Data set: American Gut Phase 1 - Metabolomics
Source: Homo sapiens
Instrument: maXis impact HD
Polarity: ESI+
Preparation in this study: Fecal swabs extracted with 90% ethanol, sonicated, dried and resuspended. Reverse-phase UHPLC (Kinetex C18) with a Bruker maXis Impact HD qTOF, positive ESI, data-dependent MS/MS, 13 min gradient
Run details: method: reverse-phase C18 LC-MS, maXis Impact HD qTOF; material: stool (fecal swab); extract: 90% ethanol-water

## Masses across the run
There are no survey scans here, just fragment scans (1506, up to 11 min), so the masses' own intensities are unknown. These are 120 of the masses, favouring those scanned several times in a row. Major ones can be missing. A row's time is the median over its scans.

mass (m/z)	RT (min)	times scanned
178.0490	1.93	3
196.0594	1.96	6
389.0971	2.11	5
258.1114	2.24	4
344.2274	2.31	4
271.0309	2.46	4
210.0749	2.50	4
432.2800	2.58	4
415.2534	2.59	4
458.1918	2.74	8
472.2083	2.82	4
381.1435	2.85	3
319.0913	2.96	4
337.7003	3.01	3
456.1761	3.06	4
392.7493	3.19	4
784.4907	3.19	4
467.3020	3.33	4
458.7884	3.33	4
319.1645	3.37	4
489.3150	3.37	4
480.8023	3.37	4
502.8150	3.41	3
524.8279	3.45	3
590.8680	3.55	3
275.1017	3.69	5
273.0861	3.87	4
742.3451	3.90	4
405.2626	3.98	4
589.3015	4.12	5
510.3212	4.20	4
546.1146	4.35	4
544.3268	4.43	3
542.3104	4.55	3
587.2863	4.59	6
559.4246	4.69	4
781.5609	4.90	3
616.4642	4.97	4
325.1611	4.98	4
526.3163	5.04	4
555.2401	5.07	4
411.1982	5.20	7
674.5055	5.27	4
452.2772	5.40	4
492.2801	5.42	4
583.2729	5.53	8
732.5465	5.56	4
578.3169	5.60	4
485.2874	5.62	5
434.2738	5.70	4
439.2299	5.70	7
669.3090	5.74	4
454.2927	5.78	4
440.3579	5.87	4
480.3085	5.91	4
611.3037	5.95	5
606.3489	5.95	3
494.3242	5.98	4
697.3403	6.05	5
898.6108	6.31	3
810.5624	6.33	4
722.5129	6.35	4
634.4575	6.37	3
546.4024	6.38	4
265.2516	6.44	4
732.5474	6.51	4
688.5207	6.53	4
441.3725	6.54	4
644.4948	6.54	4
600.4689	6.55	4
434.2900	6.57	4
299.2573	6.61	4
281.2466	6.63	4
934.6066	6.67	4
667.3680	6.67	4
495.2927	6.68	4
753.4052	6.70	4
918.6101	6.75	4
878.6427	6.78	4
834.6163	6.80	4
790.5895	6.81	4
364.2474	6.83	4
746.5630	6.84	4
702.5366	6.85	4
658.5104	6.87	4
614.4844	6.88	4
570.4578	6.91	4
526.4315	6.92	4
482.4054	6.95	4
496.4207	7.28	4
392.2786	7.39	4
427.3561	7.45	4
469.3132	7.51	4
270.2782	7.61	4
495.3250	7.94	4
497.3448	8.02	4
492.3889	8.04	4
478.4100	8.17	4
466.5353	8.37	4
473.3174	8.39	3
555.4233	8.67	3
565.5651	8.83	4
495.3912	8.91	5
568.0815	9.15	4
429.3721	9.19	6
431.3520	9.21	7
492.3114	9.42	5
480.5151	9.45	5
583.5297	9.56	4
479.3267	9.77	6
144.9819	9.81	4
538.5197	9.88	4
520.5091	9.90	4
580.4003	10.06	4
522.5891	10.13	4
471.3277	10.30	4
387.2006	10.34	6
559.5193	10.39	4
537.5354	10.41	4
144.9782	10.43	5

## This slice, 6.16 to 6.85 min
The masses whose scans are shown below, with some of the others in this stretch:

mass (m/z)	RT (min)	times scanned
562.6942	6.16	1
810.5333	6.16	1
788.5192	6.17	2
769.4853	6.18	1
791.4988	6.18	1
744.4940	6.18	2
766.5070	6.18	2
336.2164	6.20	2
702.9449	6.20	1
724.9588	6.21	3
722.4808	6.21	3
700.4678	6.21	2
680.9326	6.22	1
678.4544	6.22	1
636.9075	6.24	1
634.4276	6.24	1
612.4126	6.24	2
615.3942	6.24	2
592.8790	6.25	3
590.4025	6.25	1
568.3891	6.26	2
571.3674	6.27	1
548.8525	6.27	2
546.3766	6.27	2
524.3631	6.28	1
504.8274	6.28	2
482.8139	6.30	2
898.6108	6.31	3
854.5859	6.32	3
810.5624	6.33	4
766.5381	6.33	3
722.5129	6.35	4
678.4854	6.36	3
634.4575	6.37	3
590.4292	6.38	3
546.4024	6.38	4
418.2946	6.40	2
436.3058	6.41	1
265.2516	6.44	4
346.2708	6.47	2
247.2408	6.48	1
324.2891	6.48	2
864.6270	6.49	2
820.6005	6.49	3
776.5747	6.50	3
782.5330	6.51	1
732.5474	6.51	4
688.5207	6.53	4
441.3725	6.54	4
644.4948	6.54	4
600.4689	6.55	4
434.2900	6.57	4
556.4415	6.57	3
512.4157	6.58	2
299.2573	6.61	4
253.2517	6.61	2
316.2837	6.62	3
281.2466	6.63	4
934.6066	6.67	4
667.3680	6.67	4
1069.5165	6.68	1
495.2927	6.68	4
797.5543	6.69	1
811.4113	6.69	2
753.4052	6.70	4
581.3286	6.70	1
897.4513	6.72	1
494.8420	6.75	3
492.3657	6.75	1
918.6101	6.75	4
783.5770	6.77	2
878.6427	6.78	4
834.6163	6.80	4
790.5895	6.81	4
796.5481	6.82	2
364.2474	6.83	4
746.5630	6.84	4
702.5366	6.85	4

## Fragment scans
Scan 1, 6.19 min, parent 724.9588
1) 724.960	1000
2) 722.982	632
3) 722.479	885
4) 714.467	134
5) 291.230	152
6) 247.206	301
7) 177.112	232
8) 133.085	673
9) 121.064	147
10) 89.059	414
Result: By mass alone: 89.059 C4H9O2+. Often a marker: 89.059 (polyethylene glycol unit); isomers are possible.

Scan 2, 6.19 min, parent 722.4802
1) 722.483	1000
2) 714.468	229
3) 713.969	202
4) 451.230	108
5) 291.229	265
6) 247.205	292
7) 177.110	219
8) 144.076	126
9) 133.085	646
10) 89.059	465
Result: By mass alone: 144.076 C5H10N3O2+, 89.059 C4H9O2+. Often a marker: 89.059 (polyethylene glycol unit); isomers are possible.

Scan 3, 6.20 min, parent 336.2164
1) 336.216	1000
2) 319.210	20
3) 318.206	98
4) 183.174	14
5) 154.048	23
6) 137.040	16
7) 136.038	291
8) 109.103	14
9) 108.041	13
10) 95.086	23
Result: Tentative composition C19H30NO4+. This spectrum alone may not be enough to confirm it.

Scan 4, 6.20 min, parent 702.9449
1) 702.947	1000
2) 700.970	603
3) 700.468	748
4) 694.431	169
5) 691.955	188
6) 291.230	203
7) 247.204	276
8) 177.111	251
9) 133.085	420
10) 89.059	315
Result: By mass alone: 89.059 C4H9O2+. Often a marker: 89.059 (polyethylene glycol unit); isomers are possible.

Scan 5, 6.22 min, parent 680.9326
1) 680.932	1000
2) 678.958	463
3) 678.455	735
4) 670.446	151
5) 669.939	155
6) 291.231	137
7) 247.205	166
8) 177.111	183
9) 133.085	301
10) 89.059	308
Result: By mass alone: 89.059 C4H9O2+. Often a marker: 89.059 (polyethylene glycol unit); isomers are possible.

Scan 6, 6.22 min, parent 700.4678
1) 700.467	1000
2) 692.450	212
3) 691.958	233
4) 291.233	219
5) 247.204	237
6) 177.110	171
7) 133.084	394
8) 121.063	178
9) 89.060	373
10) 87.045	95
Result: By mass alone: 89.060 C4H9O2+. Often a marker: 89.060 (polyethylene glycol unit); isomers are possible.

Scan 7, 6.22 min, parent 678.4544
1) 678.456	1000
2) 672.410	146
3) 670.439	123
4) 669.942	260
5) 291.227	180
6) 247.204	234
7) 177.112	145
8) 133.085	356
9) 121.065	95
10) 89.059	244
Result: By mass alone: 89.059 C4H9O2+. Often a marker: 89.059 (polyethylene glycol unit); isomers are possible.

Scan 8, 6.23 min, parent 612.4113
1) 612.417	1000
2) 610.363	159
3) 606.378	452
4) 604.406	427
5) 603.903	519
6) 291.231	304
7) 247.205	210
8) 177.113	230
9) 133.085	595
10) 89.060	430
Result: By mass alone: 89.060 C4H9O2+. Often a marker: 89.060 (polyethylene glycol unit); isomers are possible.

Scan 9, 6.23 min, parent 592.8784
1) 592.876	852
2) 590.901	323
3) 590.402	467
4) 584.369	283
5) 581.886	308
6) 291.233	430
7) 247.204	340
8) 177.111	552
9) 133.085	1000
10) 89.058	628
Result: No confident match or formula.

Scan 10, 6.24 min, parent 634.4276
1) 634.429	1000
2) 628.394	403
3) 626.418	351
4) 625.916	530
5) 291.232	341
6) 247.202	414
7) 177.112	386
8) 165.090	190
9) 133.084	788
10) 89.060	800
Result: By mass alone: 89.060 C4H9O2+. Often a marker: 89.060 (polyethylene glycol unit); isomers are possible.

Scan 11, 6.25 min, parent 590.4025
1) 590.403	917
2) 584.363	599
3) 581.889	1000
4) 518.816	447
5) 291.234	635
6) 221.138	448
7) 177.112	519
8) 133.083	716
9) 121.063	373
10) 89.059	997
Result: By mass alone: 89.059 C4H9O2+. Often a marker: 89.059 (polyethylene glycol unit); isomers are possible.

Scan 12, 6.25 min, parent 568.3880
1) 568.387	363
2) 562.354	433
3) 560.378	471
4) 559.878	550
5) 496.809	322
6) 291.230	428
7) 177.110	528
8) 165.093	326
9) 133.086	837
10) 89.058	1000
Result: By mass alone: 133.086 C6H13O3+. Often a marker: 133.086 (polyethylene glycol unit); isomers are possible.

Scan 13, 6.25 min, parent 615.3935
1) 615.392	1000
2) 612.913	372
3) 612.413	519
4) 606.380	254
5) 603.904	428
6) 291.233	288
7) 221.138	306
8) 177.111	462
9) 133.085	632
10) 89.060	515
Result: Tentative composition C29H59O13+. This scan alone may not settle the call.

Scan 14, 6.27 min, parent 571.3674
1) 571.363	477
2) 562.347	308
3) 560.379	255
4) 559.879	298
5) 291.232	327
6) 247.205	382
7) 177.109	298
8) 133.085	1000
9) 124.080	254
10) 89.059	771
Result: Composition C27H55O12+; not identified further. This scan alone may not settle the call.

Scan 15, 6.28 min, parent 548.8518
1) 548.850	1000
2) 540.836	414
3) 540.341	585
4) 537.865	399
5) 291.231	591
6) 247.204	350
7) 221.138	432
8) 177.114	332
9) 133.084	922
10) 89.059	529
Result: By mass alone: 89.059 C4H9O2+. Often a marker: 89.059 (polyethylene glycol unit); isomers are possible.

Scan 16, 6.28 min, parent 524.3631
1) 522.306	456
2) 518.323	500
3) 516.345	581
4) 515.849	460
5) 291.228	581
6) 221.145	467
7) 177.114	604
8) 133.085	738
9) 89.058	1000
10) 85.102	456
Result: By mass alone: 85.102 C6H13+.

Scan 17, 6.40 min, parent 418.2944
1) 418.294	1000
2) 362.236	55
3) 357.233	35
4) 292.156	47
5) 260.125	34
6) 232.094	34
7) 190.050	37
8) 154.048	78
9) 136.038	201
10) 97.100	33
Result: Tentative composition C25H40NO4+. This scan alone may not settle the call.

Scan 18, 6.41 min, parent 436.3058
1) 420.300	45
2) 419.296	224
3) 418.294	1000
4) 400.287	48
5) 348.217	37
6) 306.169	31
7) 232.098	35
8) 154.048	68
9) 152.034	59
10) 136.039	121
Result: Tentative composition C25H42NO5+. Another ion of the same compound would help confirm this. (p = 0.59).
Peak formulas, by exact mass: 136.039: C7H6NO2+; 152.034: C7H6NO3+; 418.294: C25H40NO4+

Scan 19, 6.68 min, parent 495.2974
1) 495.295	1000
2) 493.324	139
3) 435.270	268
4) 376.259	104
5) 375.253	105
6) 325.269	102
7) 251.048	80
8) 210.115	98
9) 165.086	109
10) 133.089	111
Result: Tentative composition C27H43O8+. This scan alone may not settle the call.

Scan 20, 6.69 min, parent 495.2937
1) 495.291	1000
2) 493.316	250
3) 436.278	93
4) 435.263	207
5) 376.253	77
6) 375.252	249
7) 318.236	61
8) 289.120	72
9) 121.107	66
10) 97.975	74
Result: Composition C25H44NaO8+; not identified further. This scan alone may not settle the call.

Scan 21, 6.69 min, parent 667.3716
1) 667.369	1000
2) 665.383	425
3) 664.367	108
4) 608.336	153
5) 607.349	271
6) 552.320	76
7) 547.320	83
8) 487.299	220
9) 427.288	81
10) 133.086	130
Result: Precursor loses C2H4O2 to 607.349. By mass alone: 133.086 C6H13O3+. Often a marker: 133.086 (polyethylene glycol unit); isomers are possible.

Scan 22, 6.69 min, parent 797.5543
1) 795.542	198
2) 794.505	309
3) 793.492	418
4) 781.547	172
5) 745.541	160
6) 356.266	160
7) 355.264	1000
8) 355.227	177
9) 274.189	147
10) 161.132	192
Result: Tentative composition C48H77O9+. This scan alone may not settle the call.

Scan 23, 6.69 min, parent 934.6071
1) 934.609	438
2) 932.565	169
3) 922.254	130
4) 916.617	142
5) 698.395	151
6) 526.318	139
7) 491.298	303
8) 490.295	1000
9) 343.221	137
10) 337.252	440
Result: Unknown.

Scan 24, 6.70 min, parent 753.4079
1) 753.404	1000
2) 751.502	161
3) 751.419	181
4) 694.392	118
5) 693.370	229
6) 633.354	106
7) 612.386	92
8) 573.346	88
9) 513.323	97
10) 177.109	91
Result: Precursor loses C2H8NO4P to 612.386, C6H12O6 to 573.346.

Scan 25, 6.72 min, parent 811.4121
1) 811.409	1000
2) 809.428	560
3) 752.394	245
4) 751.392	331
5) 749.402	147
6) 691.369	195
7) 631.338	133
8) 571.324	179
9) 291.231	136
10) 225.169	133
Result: Tentative composition C41H63O16+. This scan alone may not settle the call.

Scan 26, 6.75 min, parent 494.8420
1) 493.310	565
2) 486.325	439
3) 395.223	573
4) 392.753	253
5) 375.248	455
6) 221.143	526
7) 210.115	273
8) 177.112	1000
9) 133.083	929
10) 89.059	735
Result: By mass alone: 89.059 C4H9O2+. Often a marker: 89.059 (polyethylene glycol unit); isomers are possible.

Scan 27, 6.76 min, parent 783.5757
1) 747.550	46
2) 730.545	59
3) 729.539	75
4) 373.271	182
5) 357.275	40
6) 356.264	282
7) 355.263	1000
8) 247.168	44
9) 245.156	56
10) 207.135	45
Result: [M+H]+ of C48H78O8; a weak lead is CC(CCC(=O)O)C1CCC2C3C(O)CC4CC(OC(=O)CCC(C)C5CCC6C7C(O)CC8CC(O)CCC8(C)C7CC(O)C56C)CCC4(C)C3CCC12C or something close to it. (p = 0.51).
Chance of each structure for C48H78O8 [M+H]+: CC(CCC(=O)O)C1CCC2C3C(O)CC4CC(OC(=O)CCC(C)C5CCC6C7C(O)CC8CC(O)CCC8(C)C7CC(O)C56C)CCC4(C)C3CCC12C: 42%; CC(CCC(=O)OC1CCC2(C)C(C1)CC(O)C1C2CC(O)C2(C)C(C(C)CCC(=O)O)CCC12)C1CCC2C3CCC4CC(O)CCC4(C)C3CC(O)C12C: 12%; CC(CCC(=O)OC1CCC2(C)C(C1)CC(O)C1C2CC(O)C2(C)C(C(C)CCC(=O)O)CCC12)C1CCC2C3C(O)CC4CC(O)CCC4(C)C3CCC12C: 7%; not listed: 39%
Peak formulas, by exact mass: 247.168: C16H23O2+; 355.263: C24H35O2+; 373.271: C24H37O3+; 747.550: C48H75O6+

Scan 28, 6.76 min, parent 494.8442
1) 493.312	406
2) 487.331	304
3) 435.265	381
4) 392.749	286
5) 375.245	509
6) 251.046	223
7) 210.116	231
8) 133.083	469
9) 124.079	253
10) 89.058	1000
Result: Not annotated.

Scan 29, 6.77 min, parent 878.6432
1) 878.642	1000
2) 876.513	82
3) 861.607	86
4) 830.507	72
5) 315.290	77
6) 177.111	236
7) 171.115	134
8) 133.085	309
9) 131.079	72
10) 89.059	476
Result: Tentative composition C43H92NO16+. This scan alone may not settle the call.

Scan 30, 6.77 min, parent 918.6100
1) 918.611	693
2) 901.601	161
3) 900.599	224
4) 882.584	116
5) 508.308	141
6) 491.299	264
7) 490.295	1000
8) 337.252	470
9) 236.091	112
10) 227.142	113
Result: Precursor loses H2O to 900.599, 2 H2O to 882.584.

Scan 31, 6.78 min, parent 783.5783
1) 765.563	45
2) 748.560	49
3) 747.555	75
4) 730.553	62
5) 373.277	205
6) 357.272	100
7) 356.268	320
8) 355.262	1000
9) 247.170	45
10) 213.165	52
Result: [M+H]+ of C48H78O8; a weak lead is CC(CCC(=O)O)C1CCC2C3C(O)CC4CC(OC(=O)CCC(C)C5CCC6C7C(O)CC8CC(O)CCC8(C)C7CC(O)C56C)CCC4(C)C3CCC12C or something close to it. (p = 0.51).
Chance of each structure for C48H78O8 [M+H]+: CC(CCC(=O)O)C1CCC2C3C(O)CC4CC(OC(=O)CCC(C)C5CCC6C7C(O)CC8CC(O)CCC8(C)C7CC(O)C56C)CCC4(C)C3CCC12C: 42%; CC(CCC(=O)OC1CCC2(C)C(C1)CC(O)C1C2CC(O)C2(C)C(C(C)CCC(=O)O)CCC12)C1CCC2C3CCC4CC(O)CCC4(C)C3CC(O)C12C: 12%; CC(CCC(=O)OC1CCC2(C)C(C1)CC(O)C1C2CC(O)C2(C)C(C(C)CCC(=O)O)CCC12)C1CCC2C3C(O)CC4CC(O)CCC4(C)C3CCC12C: 7%; not listed: 39%
Peak formulas, by exact mass: 213.165: C16H21+; 247.170: C16H23O2+; 355.262: C24H35O2+; 747.555: C48H75O6+; 765.563: C48H77O7+

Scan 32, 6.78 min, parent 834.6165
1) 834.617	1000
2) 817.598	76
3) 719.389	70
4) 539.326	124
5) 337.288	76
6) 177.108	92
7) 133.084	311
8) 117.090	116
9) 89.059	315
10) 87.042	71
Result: Tentative composition C41H88NO15+. This scan alone may not settle the call.

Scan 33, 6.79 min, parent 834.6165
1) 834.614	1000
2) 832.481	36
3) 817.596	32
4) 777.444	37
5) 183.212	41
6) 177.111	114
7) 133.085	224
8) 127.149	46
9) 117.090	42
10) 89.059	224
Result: Tentative composition C41H88NO15+. (p = 0.58).
Chance of each structure for C41H84O15 [M+NH4]+: CCCCCCCCCCCCCOCCOCCOCCOCCOCCOCCOCCOCCOCCOCCOCCOCCOCCOCCO: 20%; not listed: 80%
Peak formulas, by exact mass: 89.059: C4H9O2+; 117.090: C6H13O2+; 133.085: C6H13O3+; 834.614: C41H88NO15+ precursor

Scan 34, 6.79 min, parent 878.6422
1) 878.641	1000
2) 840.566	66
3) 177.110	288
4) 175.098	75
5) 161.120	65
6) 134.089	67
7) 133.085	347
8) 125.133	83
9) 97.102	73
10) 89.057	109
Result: Tentative composition C43H92NO16+. This scan alone may not settle the call.

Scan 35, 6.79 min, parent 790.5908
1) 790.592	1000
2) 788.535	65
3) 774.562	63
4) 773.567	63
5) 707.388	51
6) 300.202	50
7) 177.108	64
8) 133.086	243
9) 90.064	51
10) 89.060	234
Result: Composition C39H84NO14+; not identified further. This scan alone may not settle the call.

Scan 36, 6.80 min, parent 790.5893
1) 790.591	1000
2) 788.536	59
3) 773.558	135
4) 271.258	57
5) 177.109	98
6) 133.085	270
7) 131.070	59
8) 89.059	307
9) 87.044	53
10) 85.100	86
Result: C39H84NO14+; most likely C39H80O14 as [M+NH4]+. No structure assigned. (p = 0.86).
Chance of each structure for C39H80O14 [M+NH4]+: CCCCCCCCCCCCCOCCOCCOCCOCCOCCOCCOCCOCCOCCOCCOCCOCCOCCO: 37%; CC(C)CCCCCCCCCCOCCOCCOCCOCCOCCOCCOCCOCCOCCOCCOCCOCCOCCO: 6%; not listed: 57%
Peak formulas, by exact mass: 85.100: C6H13+; 87.044: C4H7O2+; 89.059: C4H9O2+; 131.070: C6H11O3+; 133.085: C6H13O3+; 773.558: C39H81O14+; 790.591: C39H84NO14+ precursor

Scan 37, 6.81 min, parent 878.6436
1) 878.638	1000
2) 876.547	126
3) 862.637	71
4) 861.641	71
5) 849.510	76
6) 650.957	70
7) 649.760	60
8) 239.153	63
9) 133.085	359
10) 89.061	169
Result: Tentative composition C43H92NO16+. This scan alone may not settle the call.

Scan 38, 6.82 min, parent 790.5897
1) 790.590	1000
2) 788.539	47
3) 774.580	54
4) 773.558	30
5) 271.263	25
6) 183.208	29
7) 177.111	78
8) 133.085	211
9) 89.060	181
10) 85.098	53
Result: Tentative composition C39H84NO14+.

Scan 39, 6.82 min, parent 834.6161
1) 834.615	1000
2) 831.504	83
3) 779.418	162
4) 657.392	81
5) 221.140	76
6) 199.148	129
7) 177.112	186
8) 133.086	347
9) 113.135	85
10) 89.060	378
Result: Tentative composition C41H88NO15+. (p = 0.75).
Peak formulas, by exact mass: 89.060: C4H9O2+; 133.086: C6H13O3+; 177.112: C8H17O4+; 199.148: C15H19+; 221.140: C13H19NO2+•; 834.615: C41H88NO15+ precursor

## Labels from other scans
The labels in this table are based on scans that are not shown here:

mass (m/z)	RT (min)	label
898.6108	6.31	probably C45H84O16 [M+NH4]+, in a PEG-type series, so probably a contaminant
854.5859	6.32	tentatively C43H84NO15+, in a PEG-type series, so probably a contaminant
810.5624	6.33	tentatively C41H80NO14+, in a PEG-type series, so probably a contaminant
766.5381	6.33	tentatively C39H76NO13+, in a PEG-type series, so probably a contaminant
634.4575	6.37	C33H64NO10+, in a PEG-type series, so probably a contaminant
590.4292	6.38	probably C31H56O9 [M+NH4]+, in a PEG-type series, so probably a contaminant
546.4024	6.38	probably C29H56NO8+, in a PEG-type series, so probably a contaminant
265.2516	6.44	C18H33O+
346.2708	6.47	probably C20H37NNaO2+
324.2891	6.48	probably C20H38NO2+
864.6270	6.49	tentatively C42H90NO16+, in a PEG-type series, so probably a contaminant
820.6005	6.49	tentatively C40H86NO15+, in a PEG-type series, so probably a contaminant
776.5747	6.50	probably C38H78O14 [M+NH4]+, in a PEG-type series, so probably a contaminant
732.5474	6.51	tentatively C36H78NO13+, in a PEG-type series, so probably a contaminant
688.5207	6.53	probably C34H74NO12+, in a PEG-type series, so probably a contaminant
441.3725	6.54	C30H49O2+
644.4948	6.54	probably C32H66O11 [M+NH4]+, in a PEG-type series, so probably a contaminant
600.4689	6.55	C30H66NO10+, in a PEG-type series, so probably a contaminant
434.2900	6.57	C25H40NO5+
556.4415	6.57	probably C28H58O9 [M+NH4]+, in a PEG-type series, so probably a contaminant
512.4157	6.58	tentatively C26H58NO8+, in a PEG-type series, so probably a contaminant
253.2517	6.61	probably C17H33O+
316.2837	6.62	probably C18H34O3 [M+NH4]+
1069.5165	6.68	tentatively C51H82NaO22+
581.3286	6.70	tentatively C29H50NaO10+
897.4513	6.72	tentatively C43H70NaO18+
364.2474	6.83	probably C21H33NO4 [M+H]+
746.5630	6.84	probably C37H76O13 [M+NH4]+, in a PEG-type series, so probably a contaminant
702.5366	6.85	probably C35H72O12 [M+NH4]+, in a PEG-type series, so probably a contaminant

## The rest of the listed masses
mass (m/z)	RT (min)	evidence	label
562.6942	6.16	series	likely a PEG-type polymer or detergent, one of a series with steps of C2H4O
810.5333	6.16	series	likely a PEG-type polymer or detergent, one of a series with steps of C2H4O
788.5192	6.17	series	likely a PEG-type polymer or detergent, one of a series with steps of C2H4O
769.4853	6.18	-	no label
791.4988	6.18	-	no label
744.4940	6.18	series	likely a PEG-type polymer or detergent, one of a series with steps of C2H4O
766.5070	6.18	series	likely a PEG-type polymer or detergent, one of a series with steps of C2H4O
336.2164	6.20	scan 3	tentatively C19H30NO4+
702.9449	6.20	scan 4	no label
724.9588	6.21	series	likely a PEG-type polymer or detergent, one of a series with steps of C2H4O
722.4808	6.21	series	likely a PEG-type polymer or detergent, one of a series with steps of C2H4O
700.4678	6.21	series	likely a PEG-type polymer or detergent, one of a series with steps of C2H4O
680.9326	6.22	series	likely a PEG-type polymer or detergent, one of a series with steps of C2H4O
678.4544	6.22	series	likely a PEG-type polymer or detergent, one of a series with steps of C2H4O
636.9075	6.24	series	likely a PEG-type polymer or detergent, one of a series with steps of C2H4O
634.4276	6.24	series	likely a PEG-type polymer or detergent, one of a series with steps of C2H4O
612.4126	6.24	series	likely a PEG-type polymer or detergent, one of a series with steps of C2H4O
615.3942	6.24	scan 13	tentatively C29H59O13+
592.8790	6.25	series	likely a PEG-type polymer or detergent, one of a series with steps of C2H4O
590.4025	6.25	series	likely a PEG-type polymer or detergent, one of a series with steps of C2H4O
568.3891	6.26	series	likely a PEG-type polymer or detergent, one of a series with steps of C2H4O
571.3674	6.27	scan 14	probably C27H55O12+
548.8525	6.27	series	likely a PEG-type polymer or detergent, one of a series with steps of C2H4O
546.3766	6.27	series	likely a PEG-type polymer or detergent, one of a series with steps of C2H4O
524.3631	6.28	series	likely a PEG-type polymer or detergent, one of a series with steps of C2H4O
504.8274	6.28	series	likely a PEG-type polymer or detergent, one of a series with steps of C2H4O
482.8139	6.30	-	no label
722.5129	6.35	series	likely a PEG-type polymer or detergent, one of a series with steps of C2H4O
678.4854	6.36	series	likely a PEG-type polymer or detergent, one of a series with steps of C2H4O
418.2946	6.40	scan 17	tentatively C25H40NO4+
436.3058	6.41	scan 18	tentatively C25H42NO5+
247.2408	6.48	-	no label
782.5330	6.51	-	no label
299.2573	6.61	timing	probably [M+H]+ of the molecule that gives 316.2837 (C18H34O3)
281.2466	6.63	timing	probably [M+H-H2O]+ of the molecule that gives 316.2837 (C18H34O3)
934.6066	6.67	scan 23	no label
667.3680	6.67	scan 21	no label
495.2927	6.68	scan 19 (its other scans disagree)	tentatively C27H43O8+
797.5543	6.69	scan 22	tentatively C48H77O9+
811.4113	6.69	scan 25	tentatively C41H63O16+
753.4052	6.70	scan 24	no label
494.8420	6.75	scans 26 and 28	no label
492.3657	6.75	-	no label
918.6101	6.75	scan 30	no label
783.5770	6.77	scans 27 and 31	tentatively CC(CCC(=O)O)C1CCC2C3C(O)CC4CC(OC(=O)CCC(C)C5CCC6C7C(O)CC8CC(O)CCC8(C)C7CC(O)C56C)CCC4(C)C3CCC12C or an isomer, C48H78O8 [M+H]+
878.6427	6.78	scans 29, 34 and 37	tentatively C43H92NO16+, in a PEG-type series, so probably a contaminant
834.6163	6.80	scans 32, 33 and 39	tentatively C41H88NO15+, in a PEG-type series, so probably a contaminant
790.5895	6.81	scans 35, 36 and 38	probably C39H80O14 [M+NH4]+, in a PEG-type series, so probably a contaminant
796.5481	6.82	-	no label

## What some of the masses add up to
- At 6.62 min, 3 masses probably come from one molecule, C18H34O3: 316.2837 [M+NH4]+, 299.2573 [M+H]+ and 281.2466 [M+H-H2O]+.